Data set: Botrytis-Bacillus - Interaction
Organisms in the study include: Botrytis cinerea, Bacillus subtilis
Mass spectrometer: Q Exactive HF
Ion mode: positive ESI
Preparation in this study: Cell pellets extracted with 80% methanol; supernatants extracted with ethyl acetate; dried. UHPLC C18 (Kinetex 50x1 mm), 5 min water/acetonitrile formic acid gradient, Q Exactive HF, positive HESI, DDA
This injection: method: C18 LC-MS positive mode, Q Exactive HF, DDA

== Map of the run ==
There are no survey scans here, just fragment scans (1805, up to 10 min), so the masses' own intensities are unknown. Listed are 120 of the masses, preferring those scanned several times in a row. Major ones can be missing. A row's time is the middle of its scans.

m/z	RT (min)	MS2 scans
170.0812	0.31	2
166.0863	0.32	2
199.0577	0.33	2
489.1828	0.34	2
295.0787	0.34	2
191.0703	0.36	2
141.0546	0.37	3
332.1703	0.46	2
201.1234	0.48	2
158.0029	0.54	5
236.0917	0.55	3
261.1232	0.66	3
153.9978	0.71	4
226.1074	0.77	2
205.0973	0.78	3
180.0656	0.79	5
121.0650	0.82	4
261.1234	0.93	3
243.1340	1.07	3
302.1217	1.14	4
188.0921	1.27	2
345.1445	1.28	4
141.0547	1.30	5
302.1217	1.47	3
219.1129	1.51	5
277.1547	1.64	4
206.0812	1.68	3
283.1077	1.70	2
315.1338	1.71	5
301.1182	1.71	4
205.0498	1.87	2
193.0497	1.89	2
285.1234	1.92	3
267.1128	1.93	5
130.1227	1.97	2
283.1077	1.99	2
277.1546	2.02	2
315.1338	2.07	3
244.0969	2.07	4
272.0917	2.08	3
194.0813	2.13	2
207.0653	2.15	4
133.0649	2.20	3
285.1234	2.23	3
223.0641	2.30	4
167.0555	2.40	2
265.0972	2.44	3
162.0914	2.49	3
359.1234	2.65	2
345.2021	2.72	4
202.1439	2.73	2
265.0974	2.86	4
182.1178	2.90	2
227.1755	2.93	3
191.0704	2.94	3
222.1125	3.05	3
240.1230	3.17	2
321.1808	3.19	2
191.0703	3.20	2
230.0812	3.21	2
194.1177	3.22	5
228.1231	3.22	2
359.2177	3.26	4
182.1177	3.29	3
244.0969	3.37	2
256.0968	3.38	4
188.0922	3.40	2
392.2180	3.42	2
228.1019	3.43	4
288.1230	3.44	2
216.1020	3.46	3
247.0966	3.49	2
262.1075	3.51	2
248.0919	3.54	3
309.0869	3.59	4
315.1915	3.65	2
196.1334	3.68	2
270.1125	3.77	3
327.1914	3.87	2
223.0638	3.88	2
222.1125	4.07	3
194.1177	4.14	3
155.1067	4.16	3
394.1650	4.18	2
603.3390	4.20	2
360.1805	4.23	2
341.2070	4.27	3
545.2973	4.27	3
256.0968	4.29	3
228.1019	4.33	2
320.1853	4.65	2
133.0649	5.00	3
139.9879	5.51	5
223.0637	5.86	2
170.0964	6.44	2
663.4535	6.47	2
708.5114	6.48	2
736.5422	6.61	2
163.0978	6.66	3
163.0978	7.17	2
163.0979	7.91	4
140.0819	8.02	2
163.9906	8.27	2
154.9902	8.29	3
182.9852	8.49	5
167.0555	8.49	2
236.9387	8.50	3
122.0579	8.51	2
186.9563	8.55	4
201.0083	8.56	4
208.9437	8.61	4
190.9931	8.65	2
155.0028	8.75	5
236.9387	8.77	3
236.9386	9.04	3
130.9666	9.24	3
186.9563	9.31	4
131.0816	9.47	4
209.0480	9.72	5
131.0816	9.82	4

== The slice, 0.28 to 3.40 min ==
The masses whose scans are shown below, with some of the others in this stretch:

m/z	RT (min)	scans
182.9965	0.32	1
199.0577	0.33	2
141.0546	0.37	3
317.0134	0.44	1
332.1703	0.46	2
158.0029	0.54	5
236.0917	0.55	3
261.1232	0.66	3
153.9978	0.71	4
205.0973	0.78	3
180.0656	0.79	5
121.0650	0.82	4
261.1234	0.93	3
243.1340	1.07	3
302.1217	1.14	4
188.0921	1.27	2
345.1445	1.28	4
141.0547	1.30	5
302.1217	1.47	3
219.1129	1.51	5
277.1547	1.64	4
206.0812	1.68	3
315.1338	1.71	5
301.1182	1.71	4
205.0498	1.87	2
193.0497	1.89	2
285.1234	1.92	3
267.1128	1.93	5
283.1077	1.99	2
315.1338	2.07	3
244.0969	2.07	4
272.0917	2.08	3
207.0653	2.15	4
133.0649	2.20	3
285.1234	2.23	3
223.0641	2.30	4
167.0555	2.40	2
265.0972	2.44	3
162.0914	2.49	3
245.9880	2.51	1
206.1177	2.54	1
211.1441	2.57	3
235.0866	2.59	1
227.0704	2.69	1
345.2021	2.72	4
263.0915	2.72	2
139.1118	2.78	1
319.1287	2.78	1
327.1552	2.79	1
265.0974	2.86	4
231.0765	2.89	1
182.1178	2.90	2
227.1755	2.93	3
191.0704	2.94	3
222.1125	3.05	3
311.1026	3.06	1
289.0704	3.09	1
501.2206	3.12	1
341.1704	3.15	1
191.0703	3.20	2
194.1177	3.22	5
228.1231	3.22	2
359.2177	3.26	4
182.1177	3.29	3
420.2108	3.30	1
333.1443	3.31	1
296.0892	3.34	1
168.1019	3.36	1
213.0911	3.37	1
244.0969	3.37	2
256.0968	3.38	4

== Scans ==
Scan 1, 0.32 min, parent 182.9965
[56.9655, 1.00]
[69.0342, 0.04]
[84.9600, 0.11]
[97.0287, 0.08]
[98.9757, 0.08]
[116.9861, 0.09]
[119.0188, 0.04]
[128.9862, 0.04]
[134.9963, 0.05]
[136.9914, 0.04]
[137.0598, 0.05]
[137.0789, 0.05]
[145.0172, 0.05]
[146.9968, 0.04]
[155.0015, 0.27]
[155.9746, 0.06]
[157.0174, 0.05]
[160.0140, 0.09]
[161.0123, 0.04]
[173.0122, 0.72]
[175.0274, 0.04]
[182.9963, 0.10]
Probably not a sample metabolite as such: calcium adduct ion, CaC7H6NONa+. (p = 0.79)

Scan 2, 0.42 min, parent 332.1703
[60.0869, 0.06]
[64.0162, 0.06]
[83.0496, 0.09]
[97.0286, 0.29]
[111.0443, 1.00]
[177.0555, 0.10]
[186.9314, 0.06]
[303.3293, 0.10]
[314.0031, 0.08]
Tentative composition C15H26NO7+. (p = 0.78).
Peak formulas, by exact mass:
- 83.0496 = C5H7O+
- 97.0286 = C5H5O2+
- 111.0443 = C6H7O2+
- 177.0555 = C10H9O3+

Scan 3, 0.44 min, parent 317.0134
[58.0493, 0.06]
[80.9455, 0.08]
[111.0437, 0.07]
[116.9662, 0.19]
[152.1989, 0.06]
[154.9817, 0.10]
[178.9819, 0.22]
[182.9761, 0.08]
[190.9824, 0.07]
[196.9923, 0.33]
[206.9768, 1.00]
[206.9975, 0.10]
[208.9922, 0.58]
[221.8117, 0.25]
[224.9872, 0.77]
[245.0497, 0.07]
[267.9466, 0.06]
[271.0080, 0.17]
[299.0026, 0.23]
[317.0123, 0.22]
Neutral losses: H2O to 299.0026, CH2O2 to 271.0080. Candidate ion formulas, none certain: C11H14BrN2O4+, score 0.35.

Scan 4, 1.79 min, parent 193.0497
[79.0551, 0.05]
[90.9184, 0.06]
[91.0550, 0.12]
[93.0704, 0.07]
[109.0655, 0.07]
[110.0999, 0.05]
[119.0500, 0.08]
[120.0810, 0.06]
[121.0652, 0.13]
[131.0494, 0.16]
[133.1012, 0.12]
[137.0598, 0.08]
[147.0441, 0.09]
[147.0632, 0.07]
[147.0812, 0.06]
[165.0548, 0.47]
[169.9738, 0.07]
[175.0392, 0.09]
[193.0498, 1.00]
Neutral losses: H2O to 175.0392, CO to 165.0548, CH2O2 to 147.0441, C2H2O3 to 119.0500. Candidate ion formulas, none certain: C10H9O4+, score 0.94. The first would be C10H8O4 as [M+H]+. Under C10H9O4+: peaks explained: 175.0392 C10H7O3+, 165.0548 C9H9O3+, 147.0441 C9H7O2+, 137.0598 C8H9O2+, 131.0494 C9H7O+, 121.0652 C8H9O+, 119.0500 C8H7O+, 109.0655 C7H9O+, 93.0704 C7H9+, 91.0550 C7H7+, 79.0551 C6H7+.

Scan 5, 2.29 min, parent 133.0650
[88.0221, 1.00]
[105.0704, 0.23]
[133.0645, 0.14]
Tentative composition C9H9O+. Some main peaks are unassigned, so the spectrum may be mixed.

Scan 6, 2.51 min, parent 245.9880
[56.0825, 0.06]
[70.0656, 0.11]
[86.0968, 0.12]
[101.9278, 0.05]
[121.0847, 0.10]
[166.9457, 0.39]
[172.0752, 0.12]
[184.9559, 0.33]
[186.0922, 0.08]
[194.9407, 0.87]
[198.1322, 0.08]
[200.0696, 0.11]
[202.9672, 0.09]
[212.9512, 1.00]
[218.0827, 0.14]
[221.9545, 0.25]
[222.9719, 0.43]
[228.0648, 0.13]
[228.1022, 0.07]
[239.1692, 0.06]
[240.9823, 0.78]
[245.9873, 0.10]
Likely inorganic or metal-containing ion. (p = 0.80)

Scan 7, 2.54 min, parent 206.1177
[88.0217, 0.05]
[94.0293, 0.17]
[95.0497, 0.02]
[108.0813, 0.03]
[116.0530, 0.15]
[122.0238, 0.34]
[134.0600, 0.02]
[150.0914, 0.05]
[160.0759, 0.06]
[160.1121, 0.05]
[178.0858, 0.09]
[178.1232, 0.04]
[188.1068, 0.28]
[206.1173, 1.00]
The ion is C12H16NO2+. (p = 0.99).
Peak formulas, by exact mass:
- 94.0293 = C5H4NO+
- 95.0497 = C6H7O+
- 108.0813 = C7H10N+
- 122.0238 = C6H4NO2+
- 134.0600 = C8H8NO+
- 150.0914 = C9H12NO+
- 160.0759 = C10H10NO+
- 160.1121 = C11H14N+
- 178.0858 = C10H12NO2+
- 178.1232 = C11H16NO+
- 188.1068 = C12H14NO+
- 206.1173 = C12H16NO2+ (precursor)

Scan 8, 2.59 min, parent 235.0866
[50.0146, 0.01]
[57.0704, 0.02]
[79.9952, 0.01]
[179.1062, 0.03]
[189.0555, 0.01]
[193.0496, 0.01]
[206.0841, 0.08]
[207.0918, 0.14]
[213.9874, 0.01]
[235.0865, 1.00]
The ion is C15H11N2O+. (p = 1.00).
Peak formulas, by exact mass:
- 206.0841 = C14H10N2+•
- 207.0918 = C14H11N2+
- 235.0865 = C15H11N2O+ (precursor)

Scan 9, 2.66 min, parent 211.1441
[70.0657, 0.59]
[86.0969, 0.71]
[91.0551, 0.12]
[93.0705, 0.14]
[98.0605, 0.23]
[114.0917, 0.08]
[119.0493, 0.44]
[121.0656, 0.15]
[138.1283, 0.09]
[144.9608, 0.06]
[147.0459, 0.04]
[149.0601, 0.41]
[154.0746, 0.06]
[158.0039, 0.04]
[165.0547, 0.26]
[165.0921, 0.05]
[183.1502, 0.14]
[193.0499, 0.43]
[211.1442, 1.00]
The ion is C11H19N2O2+. (p = 0.99).
Ranked candidates for C11H18N2O2 [M+H]+:
- Cyclo(proline-leucine), CC(C)CC1NC(=O)C2CCCN2C1=O, p=0.11
- something else, p=0.89
Peak formulas, by exact mass:
- 70.0657 = C4H8N+
- 86.0969 = C5H12N+
- 91.0551 = C7H7+
- 93.0705 = C7H9+
- 98.0605 = C5H8NO+
- 114.0917 = C6H12NO+
- 119.0493 = C8H7O+
- 121.0656 = C8H9O+
- 138.1283 = C9H16N+
- 165.0921 = C10H13O2+
- 183.1502 = C10H19N2O+
- 211.1442 = C11H19N2O2+ (precursor)

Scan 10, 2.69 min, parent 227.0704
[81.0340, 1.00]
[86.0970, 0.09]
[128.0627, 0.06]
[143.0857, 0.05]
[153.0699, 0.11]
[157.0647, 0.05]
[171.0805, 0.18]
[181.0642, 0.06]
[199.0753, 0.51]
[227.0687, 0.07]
The ion is C14H11O3+. (p = 1.00).
Peak formulas, by exact mass:
- 81.0340 = C5H5O+
- 143.0857 = C11H11+
- 153.0699 = C12H9+
- 157.0647 = C11H9O+
- 171.0805 = C12H11O+
- 181.0642 = C13H9O+
- 199.0753 = C13H11O2+
- 227.0687 = C14H11O3+ (precursor)

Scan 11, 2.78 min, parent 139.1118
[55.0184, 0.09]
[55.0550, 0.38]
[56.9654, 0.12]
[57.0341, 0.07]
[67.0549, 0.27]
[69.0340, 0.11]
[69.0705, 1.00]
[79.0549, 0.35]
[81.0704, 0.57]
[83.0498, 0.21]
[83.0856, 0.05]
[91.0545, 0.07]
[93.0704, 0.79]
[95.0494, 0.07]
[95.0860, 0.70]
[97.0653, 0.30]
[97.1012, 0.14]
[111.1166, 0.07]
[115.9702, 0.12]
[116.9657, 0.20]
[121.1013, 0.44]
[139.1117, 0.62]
The ion is C9H15O+. (p = 1.00).
Peak formulas, by exact mass:
- 55.0184 = C3H3O+
- 55.0550 = C4H7+
- 57.0341 = C3H5O+
- 67.0549 = C5H7+
- 69.0340 = C4H5O+
- 69.0705 = C5H9+
- 79.0549 = C6H7+
- 81.0704 = C6H9+
- 83.0498 = C5H7O+
- 83.0856 = C6H11+
- 91.0545 = C7H7+
- 93.0704 = C7H9+
- 95.0494 = C6H7O+
- 95.0860 = C7H11+
- 97.0653 = C6H9O+
- 97.1012 = C7H13+
- 111.1166 = C8H15+
- 121.1013 = C9H13+
- 139.1117 = C9H15O+ (precursor)

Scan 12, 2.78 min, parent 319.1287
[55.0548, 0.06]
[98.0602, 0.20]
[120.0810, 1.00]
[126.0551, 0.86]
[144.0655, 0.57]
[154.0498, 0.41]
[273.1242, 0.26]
Likely formula C16H18N2O5 ([M+H]+, ion C16H19N2O5+). (p = 0.98).
Peak formulas, by exact mass:
- 55.0548 = C4H7+
- 98.0602 = C5H8NO+
- 120.0810 = C8H10N+
- 126.0551 = C6H8NO2+
- 144.0655 = C6H10NO3+
- 154.0498 = C7H8NO3+
- 273.1242 = C15H17N2O3+

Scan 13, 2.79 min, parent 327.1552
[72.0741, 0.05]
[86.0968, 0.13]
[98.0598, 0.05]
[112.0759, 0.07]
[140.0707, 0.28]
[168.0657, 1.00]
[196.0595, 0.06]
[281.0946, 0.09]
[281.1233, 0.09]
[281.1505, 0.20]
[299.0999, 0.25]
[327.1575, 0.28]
Likely formula C15H22N2O6 ([M+H]+, ion C15H23N2O6+). (p = 0.95).
Peak formulas, by exact mass:
- 86.0968 = C5H12N+
- 98.0598 = C5H8NO+
- 112.0759 = C6H10NO+
- 140.0707 = C7H10NO2+
- 168.0657 = C8H10NO3+
- 281.1505 = C14H21N2O4+
- 327.1575 = C15H23N2O6+ (precursor)

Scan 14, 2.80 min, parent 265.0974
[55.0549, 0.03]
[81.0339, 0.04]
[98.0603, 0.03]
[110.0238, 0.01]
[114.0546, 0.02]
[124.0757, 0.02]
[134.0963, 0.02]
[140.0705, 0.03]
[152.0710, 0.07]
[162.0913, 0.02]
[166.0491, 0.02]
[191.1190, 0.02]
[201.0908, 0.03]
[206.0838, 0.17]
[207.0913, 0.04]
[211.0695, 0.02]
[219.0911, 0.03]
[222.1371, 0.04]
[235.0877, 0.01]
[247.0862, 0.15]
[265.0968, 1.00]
Likely formula C16H12N2O2 ([M+H]+, ion C16H13N2O2+). (p = 0.97).
Ranked candidates for C16H12N2O2 [M+H]+:
- Perlolyrine, OCc1ccc(-c2nccc3c2[nH]c2ccccc23)o1, p=0.45
- [2-(9H-pyrido[3,4-b]indol-1-yl)furan-3-yl]methanol, OCc1ccoc1-c1nccc2c1[nH]c1ccccc12, p=0.25
- OCc1ccc(-c2nccc3[nH]c4ccccc4c23)o1, p=0.06
- something else, p=0.24
Peak formulas, by exact mass:
- 55.0549 = C4H7+
- 81.0339 = C5H5O+
- 110.0238 = C5H4NO2+
- 206.0838 = C14H10N2+•
- 207.0913 = C14H11N2+
- 235.0877 = C15H11N2O+
- 247.0862 = C16H11N2O+
- 265.0968 = C16H13N2O2+ (precursor)

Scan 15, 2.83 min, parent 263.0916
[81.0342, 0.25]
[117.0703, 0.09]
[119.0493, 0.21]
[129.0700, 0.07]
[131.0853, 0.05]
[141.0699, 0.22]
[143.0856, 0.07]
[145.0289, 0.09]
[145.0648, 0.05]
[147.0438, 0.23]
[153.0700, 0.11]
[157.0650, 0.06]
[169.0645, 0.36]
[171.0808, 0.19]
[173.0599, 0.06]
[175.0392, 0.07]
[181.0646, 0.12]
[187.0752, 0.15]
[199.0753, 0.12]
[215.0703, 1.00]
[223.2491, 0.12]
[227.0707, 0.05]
Likely formula C14H14O5 ([M+H]+, ion C14H15O5+). (p = 0.91).
Peak formulas, by exact mass:
- 81.0342 = C5H5O+
- 117.0703 = C9H9+
- 119.0493 = C8H7O+
- 129.0700 = C10H9+
- 131.0853 = C10H11+
- 141.0699 = C11H9+
- 143.0856 = C11H11+
- 145.0289 = C9H5O2+
- 145.0648 = C10H9O+
- 147.0438 = C9H7O2+
- 153.0700 = C12H9+
- 157.0650 = C11H9O+
- 169.0645 = C12H9O+
- 171.0808 = C12H11O+
- 173.0599 = C11H9O2+
- 175.0392 = C10H7O3+
- 181.0646 = C13H9O+
- 187.0752 = C12H11O2+
- 199.0753 = C13H11O2+
- 215.0703 = C13H11O3+
- 227.0707 = C14H11O3+

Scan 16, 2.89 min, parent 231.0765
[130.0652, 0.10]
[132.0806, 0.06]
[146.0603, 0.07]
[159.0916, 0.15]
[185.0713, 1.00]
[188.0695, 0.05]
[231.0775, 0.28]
The ion is C12H11N2O3+. (p = 0.99).
Peak formulas, by exact mass:
- 130.0652 = C9H8N+
- 132.0806 = C9H10N+
- 146.0603 = C9H8NO+
- 159.0916 = C10H11N2+
- 185.0713 = C11H9N2O+
- 231.0775 = C12H11N2O3+ (precursor)

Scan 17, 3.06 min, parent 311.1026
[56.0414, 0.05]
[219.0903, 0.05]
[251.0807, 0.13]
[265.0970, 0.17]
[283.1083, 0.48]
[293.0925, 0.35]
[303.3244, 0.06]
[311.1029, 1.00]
The ion is C17H15N2O4+. (p = 1.00).
Peak formulas, by exact mass:
- 265.0970 = C16H13N2O2+
- 283.1083 = C16H15N2O3+
- 293.0925 = C17H13N2O3+
- 311.1029 = C17H15N2O4+ (precursor)

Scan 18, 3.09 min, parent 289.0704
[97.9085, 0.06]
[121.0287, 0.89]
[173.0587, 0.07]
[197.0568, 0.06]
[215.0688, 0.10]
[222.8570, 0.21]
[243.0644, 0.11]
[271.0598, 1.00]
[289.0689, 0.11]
Likely formula C15H12O6 ([M+H]+, ion C15H13O6+). (p = 0.92).
Peak formulas, by exact mass:
- 121.0287 = C7H5O2+
- 271.0598 = C15H11O5+
- 289.0689 = C15H13O6+ (precursor)

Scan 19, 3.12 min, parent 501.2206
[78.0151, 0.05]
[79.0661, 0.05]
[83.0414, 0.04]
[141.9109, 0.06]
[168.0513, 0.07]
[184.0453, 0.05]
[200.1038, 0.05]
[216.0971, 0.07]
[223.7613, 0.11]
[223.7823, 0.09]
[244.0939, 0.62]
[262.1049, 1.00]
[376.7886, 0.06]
The ion is C24H34N2NaO8+. (p = 0.97).
Peak formulas, by exact mass:
- 168.0513 = C4H10NO6+
- 184.0453 = C4H10NO7+
- 244.0939 = C12H15NNaO3+
- 262.1049 = C12H17NNaO4+

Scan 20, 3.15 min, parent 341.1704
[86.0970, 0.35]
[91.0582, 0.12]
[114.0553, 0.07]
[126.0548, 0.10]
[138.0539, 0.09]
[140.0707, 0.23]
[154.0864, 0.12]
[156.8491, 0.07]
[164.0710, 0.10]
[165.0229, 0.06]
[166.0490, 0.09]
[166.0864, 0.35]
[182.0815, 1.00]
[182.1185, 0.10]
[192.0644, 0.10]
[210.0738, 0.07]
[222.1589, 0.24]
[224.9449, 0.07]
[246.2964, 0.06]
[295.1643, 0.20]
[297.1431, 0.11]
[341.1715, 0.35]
The ion is C16H25N2O6+. (p = 0.99).
Peak formulas, by exact mass:
- 86.0970 = C5H12N+
- 114.0553 = C5H8NO2+
- 126.0548 = C6H8NO2+
- 140.0707 = C7H10NO2+
- 154.0864 = C8H12NO2+
- 164.0710 = C9H10NO2+
- 166.0864 = C9H12NO2+
- 182.0815 = C9H12NO3+
- 182.1185 = C10H16NO2+
- 341.1715 = C16H25N2O6+ (precursor)

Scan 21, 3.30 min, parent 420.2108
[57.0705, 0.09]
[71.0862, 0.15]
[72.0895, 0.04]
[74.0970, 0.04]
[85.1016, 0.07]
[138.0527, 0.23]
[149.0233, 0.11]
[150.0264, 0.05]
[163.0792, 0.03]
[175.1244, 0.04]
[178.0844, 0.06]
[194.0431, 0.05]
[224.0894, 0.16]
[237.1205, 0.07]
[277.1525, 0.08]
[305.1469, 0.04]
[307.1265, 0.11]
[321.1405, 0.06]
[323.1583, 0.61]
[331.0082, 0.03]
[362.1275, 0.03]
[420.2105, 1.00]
Likely formula C19H31N3O6 ([M+Na]+, ion C19H31N3NaO6+). (p = 0.98). Class: Carboxylic acids and derivatives.
Peak formulas, by exact mass:
- 57.0705 = C4H9+
- 71.0862 = C5H11+
- 74.0970 = C4H12N+
- 85.1016 = C6H13+
- 138.0527 = C5H9NNaO2+
- 149.0233 = C8H5O3+
- 178.0844 = C8H13NNaO2+
- 194.0431 = C7H9NNaO4+
- 224.0894 = C9H15NNaO4+
- 237.1205 = C10H18N2NaO3+
- 277.1525 = C13H22N2NaO3+
- 305.1469 = C14H22N2NaO4+
- 307.1265 = C13H20N2NaO5+
- 323.1583 = C14H24N2NaO5+
- 420.2105 = C19H31N3NaO6+ (precursor)

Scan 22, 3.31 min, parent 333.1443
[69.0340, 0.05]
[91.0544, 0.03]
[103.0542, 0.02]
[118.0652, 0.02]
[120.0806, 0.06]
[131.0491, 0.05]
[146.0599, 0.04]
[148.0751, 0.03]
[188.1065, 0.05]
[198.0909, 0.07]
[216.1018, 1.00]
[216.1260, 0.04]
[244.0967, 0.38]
The ion is C17H21N2O5+. (p = 0.96).
Peak formulas, by exact mass:
- 69.0340 = C4H5O+
- 120.0806 = C8H10N+
- 131.0491 = C9H7O+
- 188.1065 = C12H14NO+
- 198.0909 = C13H12NO+
- 216.1018 = C13H14NO2+
- 244.0967 = C14H14NO3+

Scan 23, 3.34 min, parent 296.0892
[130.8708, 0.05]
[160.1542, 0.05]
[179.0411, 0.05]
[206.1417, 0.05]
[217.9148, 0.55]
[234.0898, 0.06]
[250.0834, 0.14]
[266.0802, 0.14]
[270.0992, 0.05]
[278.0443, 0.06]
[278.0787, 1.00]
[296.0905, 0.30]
The ion is C15H15NNaO4+. This ion alone may not settle the call. (p = 0.97).
Peak formulas, by exact mass:
- 234.0898 = C14H13NNaO+
- 250.0834 = C14H13NNaO2+
- 266.0802 = C14H13NNaO3+
- 278.0787 = C15H13NNaO3+
- 296.0905 = C15H15NNaO4+ (precursor)

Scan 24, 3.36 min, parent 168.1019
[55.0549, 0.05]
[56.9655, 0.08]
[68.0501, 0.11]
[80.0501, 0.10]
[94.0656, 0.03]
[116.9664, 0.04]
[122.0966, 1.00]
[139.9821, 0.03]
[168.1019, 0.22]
Tentatively 3-methyl-2-pyrrol-1-ylbutanoic acid, CC(C)C(C(=O)O)n1cccc1 (C9H13NO2, [M+H]+). (p = 0.67).
Ranked candidates for C9H13NO2 [M+H]+:
- 3-methyl-2-pyrrol-1-ylbutanoic acid, CC(C)C(C(=O)O)n1cccc1, p=0.67
- 2-methyl-2-pyrrol-1-ylbutanoic acid, CCC(C)(C(=O)O)n1cccc1, p=0.03
- something else, p=0.30
Peak formulas, by exact mass:
- 55.0549 = C4H7+
- 68.0501 = C4H6N+
- 80.0501 = C5H6N+
- 122.0966 = C8H12N+
- 168.1019 = C9H14NO2+ (precursor)

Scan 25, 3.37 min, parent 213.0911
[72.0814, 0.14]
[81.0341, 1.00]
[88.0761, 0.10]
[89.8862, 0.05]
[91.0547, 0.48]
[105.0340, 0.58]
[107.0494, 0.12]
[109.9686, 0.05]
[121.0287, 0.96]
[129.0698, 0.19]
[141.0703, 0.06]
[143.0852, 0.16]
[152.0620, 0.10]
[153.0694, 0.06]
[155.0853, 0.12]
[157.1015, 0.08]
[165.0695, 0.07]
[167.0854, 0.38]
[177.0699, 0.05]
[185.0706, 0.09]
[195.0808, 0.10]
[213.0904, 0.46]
The ion is C14H13O2+. (p = 1.00).
Peak formulas, by exact mass:
- 81.0341 = C5H5O+
- 91.0547 = C7H7+
- 105.0340 = C7H5O+
- 107.0494 = C7H7O+
- 121.0287 = C7H5O2+
- 129.0698 = C10H9+
- 141.0703 = C11H9+
- 143.0852 = C11H11+
- 152.0620 = C12H8+•
- 153.0694 = C12H9+
- 155.0853 = C12H11+
- 157.1015 = C12H13+
- 165.0695 = C13H9+
- 167.0854 = C13H11+
- 177.0699 = C14H9+
- 195.0808 = C14H11O+
- 213.0904 = C14H13O2+ (precursor)

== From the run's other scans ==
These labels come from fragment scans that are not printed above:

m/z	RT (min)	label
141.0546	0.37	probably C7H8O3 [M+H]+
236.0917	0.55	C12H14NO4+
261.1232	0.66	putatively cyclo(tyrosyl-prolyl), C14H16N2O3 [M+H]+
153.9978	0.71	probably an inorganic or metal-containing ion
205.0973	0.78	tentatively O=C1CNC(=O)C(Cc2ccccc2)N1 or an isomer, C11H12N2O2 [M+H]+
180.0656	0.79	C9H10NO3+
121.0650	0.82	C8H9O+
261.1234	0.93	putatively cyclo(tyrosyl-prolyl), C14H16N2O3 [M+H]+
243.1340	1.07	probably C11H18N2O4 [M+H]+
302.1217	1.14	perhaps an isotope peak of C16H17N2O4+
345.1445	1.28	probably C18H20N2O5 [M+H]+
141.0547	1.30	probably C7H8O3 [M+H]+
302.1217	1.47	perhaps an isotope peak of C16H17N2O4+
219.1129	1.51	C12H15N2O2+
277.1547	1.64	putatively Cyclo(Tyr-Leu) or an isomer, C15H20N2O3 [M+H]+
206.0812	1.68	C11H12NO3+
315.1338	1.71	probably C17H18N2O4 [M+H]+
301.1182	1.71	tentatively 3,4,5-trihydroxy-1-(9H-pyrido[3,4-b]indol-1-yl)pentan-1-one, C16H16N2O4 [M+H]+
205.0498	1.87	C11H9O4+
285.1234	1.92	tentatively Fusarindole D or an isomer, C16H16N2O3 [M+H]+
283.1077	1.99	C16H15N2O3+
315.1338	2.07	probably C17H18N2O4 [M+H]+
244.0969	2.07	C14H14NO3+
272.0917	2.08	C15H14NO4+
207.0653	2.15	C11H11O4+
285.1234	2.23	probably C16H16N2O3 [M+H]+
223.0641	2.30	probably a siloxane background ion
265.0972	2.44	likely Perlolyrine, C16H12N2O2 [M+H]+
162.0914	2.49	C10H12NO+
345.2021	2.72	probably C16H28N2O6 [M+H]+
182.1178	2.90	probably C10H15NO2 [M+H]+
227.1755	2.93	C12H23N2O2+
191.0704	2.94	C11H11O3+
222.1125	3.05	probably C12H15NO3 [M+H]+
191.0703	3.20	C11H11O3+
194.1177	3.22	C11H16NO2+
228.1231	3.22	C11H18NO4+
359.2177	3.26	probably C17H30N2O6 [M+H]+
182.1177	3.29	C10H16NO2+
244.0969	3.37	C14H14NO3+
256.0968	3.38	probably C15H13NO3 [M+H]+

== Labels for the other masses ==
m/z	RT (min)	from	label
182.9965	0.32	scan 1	probably a calcium adduct ion
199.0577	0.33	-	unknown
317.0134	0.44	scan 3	unknown
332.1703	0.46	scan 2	tentatively C15H26NO7+
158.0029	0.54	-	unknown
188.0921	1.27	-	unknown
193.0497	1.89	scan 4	unknown
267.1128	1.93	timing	probably [M+H-H2O]+ of the molecule that gives 285.1234 (tentatively Fusarindole D or an isomer)
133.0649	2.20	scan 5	tentatively C9H9O+ (the spectrum may be mixed)
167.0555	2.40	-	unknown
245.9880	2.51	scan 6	probably an inorganic or metal-containing ion
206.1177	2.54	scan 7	C12H16NO2+
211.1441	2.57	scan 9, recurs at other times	C11H19N2O2+ (perhaps background, or a peak's tail)
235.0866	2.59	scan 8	C15H11N2O+
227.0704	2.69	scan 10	C14H11O3+
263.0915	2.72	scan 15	probably C14H14O5 [M+H]+
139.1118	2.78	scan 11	C9H15O+
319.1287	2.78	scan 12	probably C16H18N2O5 [M+H]+
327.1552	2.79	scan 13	probably C15H22N2O6 [M+H]+
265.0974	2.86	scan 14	probably C16H12N2O2 [M+H]+
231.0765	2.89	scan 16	C12H11N2O3+
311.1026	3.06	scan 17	C17H15N2O4+
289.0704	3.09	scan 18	probably C15H12O6 [M+H]+
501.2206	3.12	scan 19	C24H34N2NaO8+
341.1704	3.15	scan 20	C16H25N2O6+
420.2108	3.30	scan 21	probably C19H31N3O6 [M+Na]+
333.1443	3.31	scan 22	C17H21N2O5+
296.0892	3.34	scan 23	probably C15H15NNaO4+
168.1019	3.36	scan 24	tentatively 3-methyl-2-pyrrol-1-ylbutanoic acid, C9H13NO2 [M+H]+
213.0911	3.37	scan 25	C14H13O2+

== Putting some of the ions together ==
- At 1.92 min, 2 masses probably come from one molecule, tentatively Fusarindole D or an isomer (C16H16N2O3): 285.1234 [M+H]+ and 267.1128 [M+H-H2O]+.